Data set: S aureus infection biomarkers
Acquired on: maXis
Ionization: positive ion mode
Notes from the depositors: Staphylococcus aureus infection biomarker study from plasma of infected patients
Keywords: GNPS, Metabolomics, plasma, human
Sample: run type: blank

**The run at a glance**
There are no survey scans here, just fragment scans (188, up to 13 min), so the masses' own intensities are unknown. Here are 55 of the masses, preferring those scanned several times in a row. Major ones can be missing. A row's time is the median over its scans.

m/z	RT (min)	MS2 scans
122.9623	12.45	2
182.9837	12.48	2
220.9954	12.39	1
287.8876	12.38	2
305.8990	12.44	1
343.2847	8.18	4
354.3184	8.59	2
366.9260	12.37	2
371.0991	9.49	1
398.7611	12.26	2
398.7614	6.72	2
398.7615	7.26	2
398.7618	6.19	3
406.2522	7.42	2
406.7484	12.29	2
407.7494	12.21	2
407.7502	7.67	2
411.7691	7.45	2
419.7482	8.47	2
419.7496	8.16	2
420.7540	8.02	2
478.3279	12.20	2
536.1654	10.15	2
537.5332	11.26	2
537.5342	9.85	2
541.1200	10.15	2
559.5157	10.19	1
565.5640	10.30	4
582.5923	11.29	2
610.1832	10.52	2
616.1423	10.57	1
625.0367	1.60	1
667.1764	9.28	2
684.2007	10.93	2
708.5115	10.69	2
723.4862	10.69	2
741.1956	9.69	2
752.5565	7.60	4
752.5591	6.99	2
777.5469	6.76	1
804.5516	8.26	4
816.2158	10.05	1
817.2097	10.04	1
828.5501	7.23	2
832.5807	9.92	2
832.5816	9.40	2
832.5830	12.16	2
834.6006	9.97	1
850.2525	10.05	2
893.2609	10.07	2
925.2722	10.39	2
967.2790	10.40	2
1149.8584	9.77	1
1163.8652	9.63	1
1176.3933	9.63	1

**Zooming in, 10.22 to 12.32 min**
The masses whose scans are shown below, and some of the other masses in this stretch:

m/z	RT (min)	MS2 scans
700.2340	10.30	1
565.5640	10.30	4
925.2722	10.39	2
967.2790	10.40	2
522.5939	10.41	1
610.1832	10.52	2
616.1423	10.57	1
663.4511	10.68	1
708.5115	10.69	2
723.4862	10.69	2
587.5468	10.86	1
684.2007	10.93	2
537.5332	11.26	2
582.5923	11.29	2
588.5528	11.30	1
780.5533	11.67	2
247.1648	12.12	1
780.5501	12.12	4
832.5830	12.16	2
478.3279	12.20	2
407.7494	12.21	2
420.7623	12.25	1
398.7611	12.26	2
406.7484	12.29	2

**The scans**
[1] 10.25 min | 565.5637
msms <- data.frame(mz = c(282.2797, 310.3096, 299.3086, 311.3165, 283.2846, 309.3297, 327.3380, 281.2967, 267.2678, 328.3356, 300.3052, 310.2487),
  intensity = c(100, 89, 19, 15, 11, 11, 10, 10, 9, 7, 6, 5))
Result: [M+H]+ of C36H72N2O2; probably N-[2-(hexadecanoylamino)ethyl]octadecanamide, CCCCCCCCCCCCCCCCCC(=O)NCCNC(=O)CCCCCCCCCCCCCCC or a near isomer.
Annotated peaks:
  m/z 267.2678 C18H35O+
  m/z 281.2967 C18H37N2+
  m/z 282.2797 C18H36NO+
  m/z 310.3096 C20H40NO+
  m/z 327.3380 C20H43N2O+

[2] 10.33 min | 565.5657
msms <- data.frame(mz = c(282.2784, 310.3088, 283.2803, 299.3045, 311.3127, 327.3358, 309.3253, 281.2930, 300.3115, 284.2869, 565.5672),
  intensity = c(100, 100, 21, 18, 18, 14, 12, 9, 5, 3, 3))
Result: [M+H]+ of C36H72N2O2; probably N-[2-(hexadecanoylamino)ethyl]octadecanamide, CCCCCCCCCCCCCCCCCC(=O)NCCNC(=O)CCCCCCCCCCCCCCC or a near isomer.
Annotated peaks:
  m/z 281.2930 C18H37N2+
  m/z 282.2784 C18H36NO+
  m/z 299.3045 C18H39N2O+
  m/z 309.3253 C20H41N2+
  m/z 310.3088 C20H40NO+
  m/z 327.3358 C20H43N2O+
  m/z 565.5672 precursor

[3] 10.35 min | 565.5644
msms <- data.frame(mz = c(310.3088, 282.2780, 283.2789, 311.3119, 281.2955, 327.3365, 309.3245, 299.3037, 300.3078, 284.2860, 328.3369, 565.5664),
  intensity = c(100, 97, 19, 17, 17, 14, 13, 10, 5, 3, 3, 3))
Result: [M+H]+ of C36H72N2O2; probably N-[2-(hexadecanoylamino)ethyl]octadecanamide, CCCCCCCCCCCCCCCCCC(=O)NCCNC(=O)CCCCCCCCCCCCCCC or a near isomer. Likely class: Fatty Acyls.
Annotated peaks:
  m/z 281.2955 C18H37N2+
  m/z 282.2780 C18H36NO+
  m/z 299.3037 C18H39N2O+
  m/z 309.3245 C20H41N2+
  m/z 310.3088 C20H40NO+
  m/z 327.3365 C20H43N2O+
  m/z 565.5664 precursor

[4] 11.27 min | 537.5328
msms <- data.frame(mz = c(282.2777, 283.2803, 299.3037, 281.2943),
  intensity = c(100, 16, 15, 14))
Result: [M+H]+ of C34H68N2O2; a weak lead is N-[2-(hexadecanoylamino)ethyl]hexadecanamide, CCCCCCCCCCCCCCCC(=O)NCCNC(=O)CCCCCCCCCCCCCCC or something close to it. Likely class: Fatty Acyls.
Annotated peaks:
  m/z 281.2943 C18H37N2+
  m/z 282.2777 C18H36NO+
  m/z 299.3037 C18H39N2O+

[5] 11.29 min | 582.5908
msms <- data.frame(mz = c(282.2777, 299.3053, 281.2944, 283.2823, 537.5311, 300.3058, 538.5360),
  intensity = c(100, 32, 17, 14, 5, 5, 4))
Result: Likely formula C36H72N2O2 ([M+NH4]+, ion C36H76N3O2+).
Annotated peaks:
  m/z 281.2944 C18H37N2+
  m/z 282.2777 C18H36NO+
  m/z 299.3053 C18H39N2O+
  m/z 537.5311 C34H69N2O2+ (C2H7N lost)
Candidates for C36H72N2O2 [M+NH4]+, with the chance of each:
  48% N-[2-(hexadecanoylamino)ethyl]octadecanamide, CCCCCCCCCCCCCCCCCC(=O)NCCNC(=O)CCCCCCCCCCCCCCC
  52% not listed

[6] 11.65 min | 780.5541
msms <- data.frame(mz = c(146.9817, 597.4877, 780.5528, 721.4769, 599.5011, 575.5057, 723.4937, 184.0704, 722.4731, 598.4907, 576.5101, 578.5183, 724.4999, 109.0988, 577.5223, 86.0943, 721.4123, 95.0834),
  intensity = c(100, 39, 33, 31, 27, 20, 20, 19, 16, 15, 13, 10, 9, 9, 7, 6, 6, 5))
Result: Likely formula C42H80NO8P ([M+Na]+, ion C42H80NNaO8P+). Likely class: Glycerophospholipids.
Annotated peaks:
  m/z 146.9817 C2H5NaO4P+
  m/z 575.5057 C37H67O4+
  m/z 577.5223 C37H69O4+
  m/z 721.4769 C39H71NaO8P+ (C3H9N lost)
  m/z 722.4731 C38H70NNaO8P+ (C4H10 lost)
  m/z 723.4937 C39H73NaO8P+ (C3H7N lost)
  m/z 780.5528 precursor

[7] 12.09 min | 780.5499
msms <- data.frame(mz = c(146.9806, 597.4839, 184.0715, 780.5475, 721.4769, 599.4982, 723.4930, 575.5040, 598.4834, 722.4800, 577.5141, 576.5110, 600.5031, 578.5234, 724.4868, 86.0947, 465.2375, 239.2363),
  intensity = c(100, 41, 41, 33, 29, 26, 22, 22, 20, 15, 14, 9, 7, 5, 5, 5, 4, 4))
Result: Best ion formula, uncertain: C44H79NO8P+. Likely class: Glycerophospholipids.
Annotated peaks:
  m/z 86.0947 C5H12N+
  m/z 575.5040 C37H67O4+
  m/z 721.4769 C41H70O8P+ (C3H9N lost)
  m/z 723.4930 C41H72O8P+ (C3H7N lost)
  m/z 780.5475 precursor

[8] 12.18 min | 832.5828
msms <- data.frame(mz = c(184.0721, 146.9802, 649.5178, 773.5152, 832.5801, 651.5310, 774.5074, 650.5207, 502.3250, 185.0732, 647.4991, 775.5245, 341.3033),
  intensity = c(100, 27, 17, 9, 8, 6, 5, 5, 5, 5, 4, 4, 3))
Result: Best ion formula, uncertain: C46H84NNaO8P+.
Annotated peaks:
  m/z 146.9802 C2H5NaO4P+
  m/z 774.5074 C42H74NNaO8P+ (C4H10 lost)
  m/z 832.5801 precursor

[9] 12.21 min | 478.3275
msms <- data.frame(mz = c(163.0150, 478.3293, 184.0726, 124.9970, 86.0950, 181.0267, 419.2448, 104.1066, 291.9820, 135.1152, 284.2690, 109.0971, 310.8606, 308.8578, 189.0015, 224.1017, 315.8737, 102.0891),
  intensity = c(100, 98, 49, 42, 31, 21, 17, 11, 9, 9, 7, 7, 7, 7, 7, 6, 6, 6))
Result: Composition C24H49NO6P+; not identified further.
Annotated peaks:
  m/z 86.0950 C5H12N+
  m/z 104.1066 C5H14NO+
  m/z 135.1152 C10H15+
  m/z 163.0150 C5H8O4P+
  m/z 224.1017 C8H19NO4P+
  m/z 478.3293 precursor

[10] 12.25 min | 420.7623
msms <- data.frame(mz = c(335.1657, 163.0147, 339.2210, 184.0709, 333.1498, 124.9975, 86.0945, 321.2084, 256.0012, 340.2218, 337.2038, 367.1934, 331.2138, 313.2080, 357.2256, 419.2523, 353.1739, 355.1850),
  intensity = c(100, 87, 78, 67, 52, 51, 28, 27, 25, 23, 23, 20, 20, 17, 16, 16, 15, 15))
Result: Fragments with one fitting formula: 86.0945 C5H12N+.

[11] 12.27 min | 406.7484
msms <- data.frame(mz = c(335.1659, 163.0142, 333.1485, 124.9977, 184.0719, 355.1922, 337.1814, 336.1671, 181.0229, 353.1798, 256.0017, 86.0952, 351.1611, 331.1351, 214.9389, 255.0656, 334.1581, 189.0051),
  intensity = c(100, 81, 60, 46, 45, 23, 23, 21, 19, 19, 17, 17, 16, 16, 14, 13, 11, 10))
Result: Fragments with one fitting formula: 86.0952 C5H12N+.

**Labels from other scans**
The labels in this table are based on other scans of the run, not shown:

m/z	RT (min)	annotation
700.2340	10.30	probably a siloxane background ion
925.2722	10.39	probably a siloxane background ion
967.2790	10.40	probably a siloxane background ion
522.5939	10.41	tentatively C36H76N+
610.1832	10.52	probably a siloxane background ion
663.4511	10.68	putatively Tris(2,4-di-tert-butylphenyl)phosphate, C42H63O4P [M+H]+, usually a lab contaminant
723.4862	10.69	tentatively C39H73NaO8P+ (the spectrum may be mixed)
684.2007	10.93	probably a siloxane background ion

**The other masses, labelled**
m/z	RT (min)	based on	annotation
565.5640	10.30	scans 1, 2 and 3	likely N-[2-(hexadecanoylamino)ethyl]octadecanamide or an isomer, C36H72N2O2 [M+H]+, usually a lab contaminant
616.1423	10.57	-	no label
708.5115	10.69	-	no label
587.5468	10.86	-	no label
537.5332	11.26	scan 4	tentatively N-[2-(hexadecanoylamino)ethyl]hexadecanamide or an isomer, C34H68N2O2 [M+H]+, usually a lab contaminant
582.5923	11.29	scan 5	probably C36H72N2O2 [M+NH4]+
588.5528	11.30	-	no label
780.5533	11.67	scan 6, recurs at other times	probably C42H80NO8P [M+Na]+ (perhaps background, or a peak's tail)
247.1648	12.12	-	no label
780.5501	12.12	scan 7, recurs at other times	tentatively C44H79NO8P+ (perhaps background, or a peak's tail)
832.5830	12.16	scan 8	tentatively C46H84NNaO8P+
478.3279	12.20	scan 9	C24H49NO6P+
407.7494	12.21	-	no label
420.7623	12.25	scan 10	no label
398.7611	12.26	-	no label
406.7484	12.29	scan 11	no label